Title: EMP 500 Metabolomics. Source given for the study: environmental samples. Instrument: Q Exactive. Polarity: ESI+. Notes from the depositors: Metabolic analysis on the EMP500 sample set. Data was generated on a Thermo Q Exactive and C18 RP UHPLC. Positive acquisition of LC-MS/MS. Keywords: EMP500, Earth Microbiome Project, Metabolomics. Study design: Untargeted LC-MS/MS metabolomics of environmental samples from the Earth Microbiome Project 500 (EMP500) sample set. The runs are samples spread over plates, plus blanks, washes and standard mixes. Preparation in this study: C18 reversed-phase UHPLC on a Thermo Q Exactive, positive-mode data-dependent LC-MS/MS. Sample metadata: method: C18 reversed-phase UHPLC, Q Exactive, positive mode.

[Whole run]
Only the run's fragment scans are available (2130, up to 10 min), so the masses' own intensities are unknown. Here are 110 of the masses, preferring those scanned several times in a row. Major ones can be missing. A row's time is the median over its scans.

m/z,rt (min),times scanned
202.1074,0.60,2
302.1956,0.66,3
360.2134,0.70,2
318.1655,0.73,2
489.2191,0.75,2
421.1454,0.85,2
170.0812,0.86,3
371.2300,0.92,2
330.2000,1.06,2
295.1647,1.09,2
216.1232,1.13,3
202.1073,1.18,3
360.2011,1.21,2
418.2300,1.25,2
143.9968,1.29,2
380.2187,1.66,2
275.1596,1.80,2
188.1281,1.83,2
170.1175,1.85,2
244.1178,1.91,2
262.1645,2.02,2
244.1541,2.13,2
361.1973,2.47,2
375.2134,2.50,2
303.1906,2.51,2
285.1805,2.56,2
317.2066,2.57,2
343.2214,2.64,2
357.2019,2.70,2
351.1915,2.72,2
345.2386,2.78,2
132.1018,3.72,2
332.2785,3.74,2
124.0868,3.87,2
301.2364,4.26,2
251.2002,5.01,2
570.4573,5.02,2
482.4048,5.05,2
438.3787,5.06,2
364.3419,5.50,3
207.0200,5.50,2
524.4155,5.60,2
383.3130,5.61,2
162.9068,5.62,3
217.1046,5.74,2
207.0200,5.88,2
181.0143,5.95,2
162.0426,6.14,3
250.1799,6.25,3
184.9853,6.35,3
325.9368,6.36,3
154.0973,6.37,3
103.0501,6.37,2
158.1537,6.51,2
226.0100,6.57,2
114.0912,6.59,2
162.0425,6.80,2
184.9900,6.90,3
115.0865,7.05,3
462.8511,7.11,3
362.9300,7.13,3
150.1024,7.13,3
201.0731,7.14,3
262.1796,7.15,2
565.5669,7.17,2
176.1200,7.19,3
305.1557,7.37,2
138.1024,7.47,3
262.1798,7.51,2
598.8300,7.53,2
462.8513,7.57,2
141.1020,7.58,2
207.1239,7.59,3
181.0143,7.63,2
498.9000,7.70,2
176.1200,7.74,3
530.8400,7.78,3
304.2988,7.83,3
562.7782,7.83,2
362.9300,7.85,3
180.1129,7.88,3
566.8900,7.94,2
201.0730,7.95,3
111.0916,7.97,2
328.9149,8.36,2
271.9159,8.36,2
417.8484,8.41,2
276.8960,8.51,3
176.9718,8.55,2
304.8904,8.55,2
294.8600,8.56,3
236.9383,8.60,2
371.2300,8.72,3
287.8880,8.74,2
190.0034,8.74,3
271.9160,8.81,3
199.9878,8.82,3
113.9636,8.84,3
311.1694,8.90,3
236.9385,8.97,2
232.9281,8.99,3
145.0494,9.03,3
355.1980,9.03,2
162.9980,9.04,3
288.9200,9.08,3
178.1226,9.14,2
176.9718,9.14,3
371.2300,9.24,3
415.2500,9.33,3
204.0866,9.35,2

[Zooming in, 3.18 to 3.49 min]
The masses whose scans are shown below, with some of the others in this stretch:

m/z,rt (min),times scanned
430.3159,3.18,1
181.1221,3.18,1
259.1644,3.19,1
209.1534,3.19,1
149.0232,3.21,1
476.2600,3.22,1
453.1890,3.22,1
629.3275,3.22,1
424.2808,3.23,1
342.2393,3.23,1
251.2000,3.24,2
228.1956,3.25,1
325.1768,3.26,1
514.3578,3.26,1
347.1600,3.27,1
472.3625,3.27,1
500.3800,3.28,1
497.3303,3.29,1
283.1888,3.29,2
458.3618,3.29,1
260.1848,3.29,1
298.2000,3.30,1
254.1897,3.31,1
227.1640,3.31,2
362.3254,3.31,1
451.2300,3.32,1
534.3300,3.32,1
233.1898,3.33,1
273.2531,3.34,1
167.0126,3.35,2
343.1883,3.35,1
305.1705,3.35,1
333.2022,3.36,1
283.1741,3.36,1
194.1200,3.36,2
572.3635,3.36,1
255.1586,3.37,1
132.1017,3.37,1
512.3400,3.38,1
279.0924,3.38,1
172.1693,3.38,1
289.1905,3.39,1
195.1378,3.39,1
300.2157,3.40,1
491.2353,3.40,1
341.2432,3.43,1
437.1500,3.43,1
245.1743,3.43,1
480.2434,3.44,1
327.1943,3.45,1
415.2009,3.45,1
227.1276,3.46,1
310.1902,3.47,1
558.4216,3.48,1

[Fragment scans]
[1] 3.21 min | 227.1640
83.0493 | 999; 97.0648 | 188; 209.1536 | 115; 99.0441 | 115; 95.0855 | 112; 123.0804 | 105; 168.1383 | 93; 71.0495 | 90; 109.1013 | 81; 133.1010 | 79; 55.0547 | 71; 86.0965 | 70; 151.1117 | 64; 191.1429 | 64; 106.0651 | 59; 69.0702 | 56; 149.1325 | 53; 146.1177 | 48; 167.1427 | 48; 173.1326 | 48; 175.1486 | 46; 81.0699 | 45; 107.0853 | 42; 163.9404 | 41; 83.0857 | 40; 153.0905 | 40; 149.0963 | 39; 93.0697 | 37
Composition C13H23O3+; not identified further.
Peak formulas, by exact mass: m/z 55.0547 C4H7+ | m/z 69.0702 C5H9+ | m/z 71.0495 C4H7O+ | m/z 81.0699 C6H9+ | m/z 83.0493 C5H7O+ | m/z 95.0855 C7H11+ | m/z 97.0648 C6H9O+ | m/z 99.0441 C5H7O2+ | m/z 107.0853 C8H11+ | m/z 109.1013 C8H13+ | m/z 123.0804 C8H11O+ | m/z 133.1010 C10H13+ | m/z 149.1325 C11H17+ | m/z 151.1117 C10H15O+ | m/z 167.1427 C11H19O+ | m/z 173.1326 C13H17+ | m/z 191.1429 C13H19O+ | m/z 209.1536 C13H21O2+

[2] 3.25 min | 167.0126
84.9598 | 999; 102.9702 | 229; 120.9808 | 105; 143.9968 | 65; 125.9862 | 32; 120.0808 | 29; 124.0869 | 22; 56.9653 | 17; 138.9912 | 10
Likely inorganic or metal-containing ion.

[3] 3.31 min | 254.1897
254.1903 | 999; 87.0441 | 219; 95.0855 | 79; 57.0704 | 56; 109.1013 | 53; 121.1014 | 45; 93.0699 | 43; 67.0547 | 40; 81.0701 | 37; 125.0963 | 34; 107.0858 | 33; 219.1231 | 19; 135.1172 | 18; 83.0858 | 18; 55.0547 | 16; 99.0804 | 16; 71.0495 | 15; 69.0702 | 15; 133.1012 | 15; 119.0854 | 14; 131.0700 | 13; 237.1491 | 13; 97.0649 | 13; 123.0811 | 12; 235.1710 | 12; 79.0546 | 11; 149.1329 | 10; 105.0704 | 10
Low-mass fragments fit 135.1172 C10H15+, 133.1012 C10H13+, 121.1014 C9H13+, 119.0854 C9H11+, 109.1013 C8H13+, 107.0858 C8H11+, 95.0855 C7H11+, 93.0699 C7H9+, 83.0858 C6H11+, 81.0701 C6H9+, 79.0546 C6H7+, 69.0702 C5H9+, 67.0547 C5H7+, 57.0704 C4H9+, 55.0547 C4H7+. Formula: undetermined. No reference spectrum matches.

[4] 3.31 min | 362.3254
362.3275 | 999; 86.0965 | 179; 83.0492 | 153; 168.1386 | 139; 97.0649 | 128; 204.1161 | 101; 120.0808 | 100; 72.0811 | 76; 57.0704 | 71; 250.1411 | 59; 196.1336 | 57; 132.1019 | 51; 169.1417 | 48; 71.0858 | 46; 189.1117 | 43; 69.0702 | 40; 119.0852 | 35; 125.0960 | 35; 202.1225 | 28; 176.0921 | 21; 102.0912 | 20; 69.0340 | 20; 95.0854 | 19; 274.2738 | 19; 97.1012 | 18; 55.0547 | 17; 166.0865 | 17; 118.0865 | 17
Ranked ion formulas (unconfirmed): C20H44NO4+, score 0.66. Assuming C20H44NO4+: peaks explained: 274.2738 C16H36NO2+, 189.1117 C9H17O4+, 168.1386 C10H18NO+, 125.0960 C8H13O+, 119.0852 C9H11+, 97.1012 C7H13+, 97.0649 C6H9O+, 95.0854 C7H11+, 83.0492 C5H7O+, 71.0858 C5H11+, 69.0702 C5H9+, 69.0340 C4H5O+, 57.0704 C4H9+, 55.0547 C4H7+. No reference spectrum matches.

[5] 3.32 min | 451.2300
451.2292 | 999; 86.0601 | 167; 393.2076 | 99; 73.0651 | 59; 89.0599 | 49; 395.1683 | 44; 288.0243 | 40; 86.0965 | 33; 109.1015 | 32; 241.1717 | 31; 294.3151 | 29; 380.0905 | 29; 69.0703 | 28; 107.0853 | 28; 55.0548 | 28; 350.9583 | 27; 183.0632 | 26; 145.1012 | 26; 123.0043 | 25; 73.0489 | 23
Neutral losses: C4H8 to 395.1683. Low-mass fragments fit 145.1012 C11H13+, 109.1015 C8H13+, 107.0853 C8H11+, 89.0599 C4H9O2+, 86.0965 C5H12N+, 86.0601 C4H8NO+, 73.0651 C4H9O+, 69.0703 C5H9+, 55.0548 C4H7+. Formula: undetermined. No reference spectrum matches.

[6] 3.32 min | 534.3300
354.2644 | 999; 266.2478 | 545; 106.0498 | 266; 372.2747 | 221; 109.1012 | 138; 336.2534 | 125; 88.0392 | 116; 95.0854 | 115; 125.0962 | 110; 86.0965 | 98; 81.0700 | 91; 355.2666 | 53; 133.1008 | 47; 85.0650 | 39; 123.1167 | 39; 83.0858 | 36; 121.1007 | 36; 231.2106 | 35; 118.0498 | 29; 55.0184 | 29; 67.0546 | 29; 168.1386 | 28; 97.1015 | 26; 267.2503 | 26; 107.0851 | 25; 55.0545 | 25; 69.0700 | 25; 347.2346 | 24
Low-mass fragments fit 125.0962 C8H13O+, 109.1012 C8H13+, 106.0498 C3H8NO3+, 95.0854 C7H11+, 88.0392 C3H6NO2+, 86.0965 C5H12N+, 81.0700 C6H9+. Formula: undetermined. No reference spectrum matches.

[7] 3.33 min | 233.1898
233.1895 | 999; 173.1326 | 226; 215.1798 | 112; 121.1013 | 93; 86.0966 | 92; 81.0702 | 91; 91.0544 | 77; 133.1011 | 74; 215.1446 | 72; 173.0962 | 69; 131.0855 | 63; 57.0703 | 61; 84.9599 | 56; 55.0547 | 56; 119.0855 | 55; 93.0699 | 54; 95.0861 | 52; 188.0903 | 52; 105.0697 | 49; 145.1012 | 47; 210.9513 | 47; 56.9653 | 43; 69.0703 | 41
Neutral losses: H2O to 215.1798. Low-mass fragments fit 173.1326 C13H17+, 145.1012 C11H13+, 133.1011 C10H13+, 131.0855 C10H11+, 121.1013 C9H13+, 119.0855 C9H11+, 105.0697 C8H9+, 95.0861 C7H11+, 93.0699 C7H9+, 91.0544 C7H7+, 81.0702 C6H9+, 69.0703 C5H9+, 57.0703 C4H9+, 55.0547 C4H7+. Formula: undetermined. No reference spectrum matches.

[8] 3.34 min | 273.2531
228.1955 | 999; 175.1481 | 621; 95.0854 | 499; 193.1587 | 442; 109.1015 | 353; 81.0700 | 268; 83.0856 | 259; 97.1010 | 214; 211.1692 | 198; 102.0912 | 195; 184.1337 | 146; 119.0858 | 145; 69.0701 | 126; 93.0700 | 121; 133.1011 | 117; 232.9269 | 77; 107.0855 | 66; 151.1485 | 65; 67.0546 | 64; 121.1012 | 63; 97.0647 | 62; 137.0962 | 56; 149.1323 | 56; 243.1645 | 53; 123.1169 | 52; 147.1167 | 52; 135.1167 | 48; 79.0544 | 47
Neutral losses: C2H7N to 228.1955. Low-mass fragments fit 97.1010 C7H13+, 83.0856 C6H11+, 69.0701 C5H9+, 67.0546 C5H7+. Ranked ion formulas (unconfirmed): C15H33N2O2+, score 0.12. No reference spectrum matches.

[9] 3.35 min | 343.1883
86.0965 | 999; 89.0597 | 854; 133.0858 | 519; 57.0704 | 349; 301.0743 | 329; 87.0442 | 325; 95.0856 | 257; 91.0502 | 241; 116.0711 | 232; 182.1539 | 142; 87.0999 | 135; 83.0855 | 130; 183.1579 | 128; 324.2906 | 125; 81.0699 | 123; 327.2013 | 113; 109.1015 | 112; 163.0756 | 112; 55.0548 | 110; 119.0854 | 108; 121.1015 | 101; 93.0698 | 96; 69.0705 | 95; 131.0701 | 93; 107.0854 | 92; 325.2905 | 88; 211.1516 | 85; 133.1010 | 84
Low-mass fragments fit 133.1010 C10H13+, 121.1015 C9H13+, 119.0854 C9H11+, 116.0711 C5H10NO2+, 109.1015 C8H13+, 107.0854 C8H11+, 95.0856 C7H11+, 93.0698 C7H9+, 89.0597 C4H9O2+, 87.0442 C4H7O2+, 86.0965 C5H12N+, 83.0855 C6H11+, 81.0699 C6H9+, 69.0705 C5H9+, 57.0704 C4H9+, 55.0548 C4H7+. Formula: undetermined. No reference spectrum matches.

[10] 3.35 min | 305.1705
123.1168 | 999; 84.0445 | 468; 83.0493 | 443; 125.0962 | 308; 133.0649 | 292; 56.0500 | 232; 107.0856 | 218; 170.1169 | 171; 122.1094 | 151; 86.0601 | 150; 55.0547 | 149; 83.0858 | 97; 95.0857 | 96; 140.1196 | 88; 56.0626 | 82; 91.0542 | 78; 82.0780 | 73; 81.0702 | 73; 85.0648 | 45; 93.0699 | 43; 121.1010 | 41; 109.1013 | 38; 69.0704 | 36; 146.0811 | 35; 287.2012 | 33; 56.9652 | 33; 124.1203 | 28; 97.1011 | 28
Best ion formula, uncertain: C16H26NaO4+. This scan alone may not settle the call.
Peak formulas, by exact mass: m/z 55.0547 C4H7+ | m/z 81.0702 C6H9+ | m/z 83.0493 C5H7O+ | m/z 83.0858 C6H11+ | m/z 85.0648 C5H9O+ | m/z 91.0542 C7H7+ | m/z 93.0699 C7H9+ | m/z 95.0857 C7H11+ | m/z 107.0856 C8H11+ | m/z 121.1010 C9H13+ | m/z 123.1168 C9H15+ | m/z 125.0962 C8H13O+ | m/z 133.0649 C9H9O+

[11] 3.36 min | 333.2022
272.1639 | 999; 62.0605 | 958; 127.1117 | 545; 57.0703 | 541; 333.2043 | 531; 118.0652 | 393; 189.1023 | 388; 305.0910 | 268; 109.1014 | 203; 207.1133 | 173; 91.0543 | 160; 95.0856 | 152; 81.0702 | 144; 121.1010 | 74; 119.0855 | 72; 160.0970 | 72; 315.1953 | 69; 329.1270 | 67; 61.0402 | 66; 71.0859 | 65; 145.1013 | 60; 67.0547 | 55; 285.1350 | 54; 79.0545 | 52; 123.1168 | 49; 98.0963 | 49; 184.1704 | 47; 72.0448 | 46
Composition C18H30NaO4+; not identified further. This ion alone may not settle the call.

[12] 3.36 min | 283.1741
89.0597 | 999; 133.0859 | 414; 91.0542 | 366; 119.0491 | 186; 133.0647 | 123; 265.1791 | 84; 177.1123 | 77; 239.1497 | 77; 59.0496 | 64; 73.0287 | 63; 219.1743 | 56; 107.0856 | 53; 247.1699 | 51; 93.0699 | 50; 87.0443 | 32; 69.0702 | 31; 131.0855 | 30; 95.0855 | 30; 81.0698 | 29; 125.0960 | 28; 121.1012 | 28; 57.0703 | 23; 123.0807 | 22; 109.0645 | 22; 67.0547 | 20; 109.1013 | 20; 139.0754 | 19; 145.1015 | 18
[M+H]+ of C12H26O7, probably Hexaethylene glycol, OCCOCCOCCOCCOCCOCCO.
Possible structures for C12H26O7 [M+H]+ (probability): Hexaethylene glycol, OCCOCCOCCOCCOCCOCCO, p=0.79 | something else, p=0.21
Peak formulas, by exact mass: m/z 59.0496 C3H7O+ | m/z 73.0287 C3H5O2+ | m/z 89.0597 C4H9O2+ | m/z 91.0542 C7H7+ | m/z 93.0699 C7H9+ | m/z 107.0856 C8H11+ | m/z 119.0491 C8H7O+ | m/z 133.0647 C9H9O+ | m/z 133.0859 C6H13O3+ | m/z 177.1123 C8H17O4+ | m/z 239.1497 C10H23O6+

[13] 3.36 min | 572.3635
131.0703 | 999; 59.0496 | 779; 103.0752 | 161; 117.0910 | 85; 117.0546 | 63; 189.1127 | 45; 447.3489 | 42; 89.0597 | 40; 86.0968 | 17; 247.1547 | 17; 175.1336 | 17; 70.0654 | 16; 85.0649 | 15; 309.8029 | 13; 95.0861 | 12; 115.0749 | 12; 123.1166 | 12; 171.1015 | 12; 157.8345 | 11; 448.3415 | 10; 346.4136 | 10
Ion C26H54NO12+, likely [M+NH4]+ of C26H50O12; structure open.
Peak formulas, by exact mass: m/z 59.0496 C3H7O+ | m/z 103.0752 C5H11O2+ | m/z 117.0546 C5H9O3+ | m/z 117.0910 C6H13O2+ | m/z 131.0703 C6H11O3+ | m/z 189.1127 C9H17O4+

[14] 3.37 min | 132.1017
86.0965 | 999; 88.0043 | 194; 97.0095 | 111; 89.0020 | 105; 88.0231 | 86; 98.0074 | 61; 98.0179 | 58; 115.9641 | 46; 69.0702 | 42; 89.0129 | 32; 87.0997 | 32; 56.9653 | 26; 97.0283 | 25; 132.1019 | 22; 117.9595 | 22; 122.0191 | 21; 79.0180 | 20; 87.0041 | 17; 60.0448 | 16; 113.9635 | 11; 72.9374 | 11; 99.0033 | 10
Ion C6H14NO2+, likely [M+H]+ of C6H13NO2; structure open. Likely class: Carboxylic acids and derivatives.
Possible structures for C6H13NO2 [M+H]+ (probability): Leucine, CC(C)CC(N)C(=O)O, p=0.13 | Isoleucine, CCC(C)C(N)C(=O)O, p=0.06 | Norleucine, CCCCC(N)C(=O)O, p=0.04 | something else, p=0.77
Peak formulas, by exact mass: m/z 69.0702 C5H9+ | m/z 86.0965 C5H12N+ | m/z 132.1019 C6H14NO2+ (precursor)

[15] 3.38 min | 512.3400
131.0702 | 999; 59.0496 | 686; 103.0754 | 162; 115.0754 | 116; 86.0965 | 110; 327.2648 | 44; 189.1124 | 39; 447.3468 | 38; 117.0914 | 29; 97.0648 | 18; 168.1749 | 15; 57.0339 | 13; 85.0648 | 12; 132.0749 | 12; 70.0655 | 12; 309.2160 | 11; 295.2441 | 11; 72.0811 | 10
Best ion formula, uncertain: C24H50NO10+.
Peak formulas, by exact mass: m/z 59.0496 C3H7O+ | m/z 103.0754 C5H11O2+ | m/z 115.0754 C6H11O2+ | m/z 131.0702 C6H11O3+

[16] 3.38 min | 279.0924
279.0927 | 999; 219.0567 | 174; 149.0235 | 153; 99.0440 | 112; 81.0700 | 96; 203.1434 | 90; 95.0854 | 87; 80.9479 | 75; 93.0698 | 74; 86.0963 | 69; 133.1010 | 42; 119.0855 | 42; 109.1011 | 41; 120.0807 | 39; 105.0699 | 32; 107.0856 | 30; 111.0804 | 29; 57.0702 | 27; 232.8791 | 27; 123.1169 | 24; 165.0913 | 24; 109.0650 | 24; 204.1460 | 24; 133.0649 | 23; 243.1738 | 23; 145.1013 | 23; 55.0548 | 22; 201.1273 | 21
Low-mass fragments fit 120.0807 C8H10N+, 86.0963 C5H12N+, 57.0702 C4H9+, 55.0548 C4H7+. Formula: undetermined. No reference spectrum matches.

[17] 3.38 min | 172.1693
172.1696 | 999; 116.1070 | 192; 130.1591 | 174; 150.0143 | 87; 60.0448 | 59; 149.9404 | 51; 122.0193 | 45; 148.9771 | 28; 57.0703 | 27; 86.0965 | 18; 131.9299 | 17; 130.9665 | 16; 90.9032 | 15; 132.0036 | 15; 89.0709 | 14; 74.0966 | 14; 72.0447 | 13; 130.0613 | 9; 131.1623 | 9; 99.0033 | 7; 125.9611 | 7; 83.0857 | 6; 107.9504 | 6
Ion C10H22NO+, likely [M+H]+ of C10H21NO; structure open. This scan alone may not settle the call.
Possible structures for C10H21NO [M+H]+ (probability): N,N-Dibutylacetamide, CCCCN(CCCC)C(C)=O, p=0.25 | something else, p=0.75
Peak formulas, by exact mass: m/z 57.0703 C4H9+ | m/z 60.0448 C2H6NO+ | m/z 72.0447 C3H6NO+ | m/z 74.0966 C4H12N+ | m/z 86.0965 C5H12N+ | m/z 116.1070 C6H14NO+ | m/z 130.1591 C8H20N+ | m/z 172.1696 C10H22NO+ (precursor)

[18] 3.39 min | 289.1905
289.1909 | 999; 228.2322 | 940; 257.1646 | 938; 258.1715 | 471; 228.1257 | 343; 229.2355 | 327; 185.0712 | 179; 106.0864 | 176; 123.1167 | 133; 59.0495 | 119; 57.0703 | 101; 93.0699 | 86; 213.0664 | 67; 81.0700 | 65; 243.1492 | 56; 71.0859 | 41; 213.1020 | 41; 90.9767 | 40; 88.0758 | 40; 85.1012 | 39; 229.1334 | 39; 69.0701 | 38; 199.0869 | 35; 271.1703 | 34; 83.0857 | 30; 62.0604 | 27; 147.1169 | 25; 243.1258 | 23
Best ion formula, uncertain: C17H25N2O2+. This scan alone may not settle the call.
Peak formulas, by exact mass: m/z 57.0703 C4H9+ | m/z 59.0495 C3H7O+ | m/z 71.0859 C5H11+ | m/z 81.0700 C6H9+ | m/z 85.1012 C6H13+ | m/z 88.0758 C4H10NO+ | m/z 93.0699 C7H9+ | m/z 106.0864 C4H12NO2+ | m/z 123.1167 C9H15+ | m/z 228.1257 C14H16N2O+• | m/z 229.1334 C14H17N2O+ | m/z 243.1492 C15H19N2O+ | m/z 257.1646 C16H21N2O+ | m/z 258.1715 C16H22N2O+• | m/z 289.1909 C17H25N2O2+ (precursor)

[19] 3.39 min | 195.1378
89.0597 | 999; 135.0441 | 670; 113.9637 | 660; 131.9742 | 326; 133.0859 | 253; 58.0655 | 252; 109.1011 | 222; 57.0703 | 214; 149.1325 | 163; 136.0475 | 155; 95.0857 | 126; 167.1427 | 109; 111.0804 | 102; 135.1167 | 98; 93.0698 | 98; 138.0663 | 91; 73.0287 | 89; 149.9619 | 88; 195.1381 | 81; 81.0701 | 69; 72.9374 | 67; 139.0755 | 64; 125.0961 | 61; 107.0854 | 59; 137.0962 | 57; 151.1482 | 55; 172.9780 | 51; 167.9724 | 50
Ion C12H19O2+, likely [M+H]+ of C12H18O2; structure open.

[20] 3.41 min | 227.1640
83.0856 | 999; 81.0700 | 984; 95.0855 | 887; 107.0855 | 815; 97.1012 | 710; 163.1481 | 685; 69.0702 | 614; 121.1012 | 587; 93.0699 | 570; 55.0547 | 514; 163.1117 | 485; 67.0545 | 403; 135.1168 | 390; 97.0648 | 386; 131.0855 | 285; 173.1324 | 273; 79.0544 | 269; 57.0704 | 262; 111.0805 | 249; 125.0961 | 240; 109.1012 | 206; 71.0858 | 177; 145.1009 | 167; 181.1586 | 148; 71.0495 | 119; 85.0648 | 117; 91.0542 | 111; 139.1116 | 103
Tentatively Brassylic acid, O=C(O)CCCCCCCCCCCC(=O)O or a related isomer (C13H24O4, [M+H-H2O]+).
Peak formulas, by exact mass: m/z 55.0547 C4H7+ | m/z 57.0704 C4H9+ | m/z 67.0545 C5H7+ | m/z 69.0702 C5H9+ | m/z 71.0495 C4H7O+ | m/z 71.0858 C5H11+ | m/z 79.0544 C6H7+ | m/z 81.0700 C6H9+ | m/z 83.0856 C6H11+ | m/z 85.0648 C5H9O+ | m/z 91.0542 C7H7+ | m/z 93.0699 C7H9+ | m/z 95.0855 C7H11+ | m/z 97.0648 C6H9O+ | m/z 97.1012 C7H13+ | m/z 107.0855 C8H11+ | m/z 109.1012 C8H13+ | m/z 111.0805 C7H11O+ | m/z 121.1012 C9H13+ | m/z 125.0961 C8H13O+ | m/z 131.0855 C10H11+ | m/z 135.1168 C10H15+ | m/z 139.1116 C9H15O+ | m/z 145.1009 C11H13+ | m/z 163.1117 C11H15O+ | m/z 163.1481 C12H19+ | m/z 173.1324 C13H17+ | m/z 181.1586 C12H21O+

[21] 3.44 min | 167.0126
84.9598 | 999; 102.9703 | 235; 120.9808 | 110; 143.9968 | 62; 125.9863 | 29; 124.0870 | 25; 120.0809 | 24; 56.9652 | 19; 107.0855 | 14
Probably not a sample metabolite as such: calcium adduct ion, CaC5H7N2O2+.

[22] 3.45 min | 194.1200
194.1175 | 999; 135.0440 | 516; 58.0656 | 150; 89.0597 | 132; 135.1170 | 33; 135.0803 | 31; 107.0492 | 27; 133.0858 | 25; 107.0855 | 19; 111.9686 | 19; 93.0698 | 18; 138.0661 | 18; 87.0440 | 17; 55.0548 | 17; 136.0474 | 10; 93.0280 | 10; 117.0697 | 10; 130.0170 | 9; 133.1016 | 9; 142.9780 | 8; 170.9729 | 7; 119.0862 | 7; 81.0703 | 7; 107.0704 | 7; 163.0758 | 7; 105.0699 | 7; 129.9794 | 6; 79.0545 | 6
Ion C11H16NO2+, likely [M+H]+ of C11H15NO2; structure open.
Possible structures for C11H15NO2 [M+H]+ (probability): Butyl 4-aminobenzoate, CCCCOC(=O)c1ccc(N)cc1, p=0.20 | pentyl pyridine-4-carboxylate, CCCCCOC(=O)c1ccncc1, p=0.04 | something else, p=0.76
Peak formulas, by exact mass: m/z 58.0656 C3H8N+ | m/z 107.0492 C7H7O+ | m/z 135.0440 C8H7O2+ | m/z 135.0803 C9H11O+ | m/z 135.1170 C10H15+ | m/z 194.1175 C11H16NO2+ (precursor)

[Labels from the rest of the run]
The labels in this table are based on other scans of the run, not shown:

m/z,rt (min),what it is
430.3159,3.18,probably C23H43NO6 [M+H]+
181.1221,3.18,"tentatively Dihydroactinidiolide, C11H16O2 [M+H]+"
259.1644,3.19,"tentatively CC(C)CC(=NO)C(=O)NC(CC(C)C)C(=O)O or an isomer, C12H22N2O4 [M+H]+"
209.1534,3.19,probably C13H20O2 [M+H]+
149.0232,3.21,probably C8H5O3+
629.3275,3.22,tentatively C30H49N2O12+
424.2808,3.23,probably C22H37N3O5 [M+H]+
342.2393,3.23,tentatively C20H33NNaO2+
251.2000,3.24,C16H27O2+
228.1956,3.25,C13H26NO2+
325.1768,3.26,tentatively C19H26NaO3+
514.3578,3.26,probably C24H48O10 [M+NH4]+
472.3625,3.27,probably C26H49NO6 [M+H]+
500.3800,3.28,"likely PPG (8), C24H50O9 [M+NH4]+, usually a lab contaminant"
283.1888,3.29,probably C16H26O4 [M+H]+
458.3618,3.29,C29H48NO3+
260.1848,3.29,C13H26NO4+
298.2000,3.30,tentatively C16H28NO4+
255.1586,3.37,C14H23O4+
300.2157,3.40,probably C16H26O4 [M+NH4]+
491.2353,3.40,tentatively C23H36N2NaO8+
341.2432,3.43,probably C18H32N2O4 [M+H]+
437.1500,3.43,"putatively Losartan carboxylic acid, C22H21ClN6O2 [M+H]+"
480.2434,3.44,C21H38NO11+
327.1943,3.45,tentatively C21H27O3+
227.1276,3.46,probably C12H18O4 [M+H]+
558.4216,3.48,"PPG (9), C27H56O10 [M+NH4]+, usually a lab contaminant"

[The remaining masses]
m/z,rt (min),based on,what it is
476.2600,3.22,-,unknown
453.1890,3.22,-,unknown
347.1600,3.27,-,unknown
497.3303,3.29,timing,probably [M+H]+ of the molecule that gives 514.3578 (C24H48O10)
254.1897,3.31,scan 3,unknown
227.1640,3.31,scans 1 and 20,"tentatively Brassylic acid or an isomer, C13H24O4 [M+H-H2O]+, usually a lab contaminant"
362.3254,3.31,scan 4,unknown
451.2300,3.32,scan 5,unknown
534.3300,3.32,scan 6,unknown
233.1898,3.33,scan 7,unknown
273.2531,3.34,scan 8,unknown
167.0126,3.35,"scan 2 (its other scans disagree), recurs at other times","probably an inorganic or metal-containing ion (perhaps background, or a peak's tail)"
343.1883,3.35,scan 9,unknown
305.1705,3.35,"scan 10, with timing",probably [M+Na]+ of the molecule that gives 283.1888 (C16H26O4)
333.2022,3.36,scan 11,probably C18H30NaO4+
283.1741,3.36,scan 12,"likely Hexaethylene glycol, C12H26O7 [M+H]+, usually a lab contaminant"
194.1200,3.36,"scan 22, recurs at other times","probably C11H15NO2 [M+H]+ (perhaps background, or a peak's tail)"
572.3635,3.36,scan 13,probably C26H50O12 [M+NH4]+
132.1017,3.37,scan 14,probably C6H13NO2 [M+H]+
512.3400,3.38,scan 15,tentatively C24H50NO10+
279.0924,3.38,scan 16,unknown
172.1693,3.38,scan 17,probably C10H21NO [M+H]+
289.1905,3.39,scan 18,tentatively C17H25N2O2+
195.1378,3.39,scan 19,probably C12H18O2 [M+H]+
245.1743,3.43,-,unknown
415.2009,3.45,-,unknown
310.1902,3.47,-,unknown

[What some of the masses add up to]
- At 3.26 min, 2 masses probably come from one molecule, C24H48O10: 514.3578 [M+NH4]+ and 497.3303 [M+H]+.
- At 3.29 min, 2 masses probably come from one molecule, C16H26O4: 283.1888 [M+H]+ and 305.1705 [M+Na]+.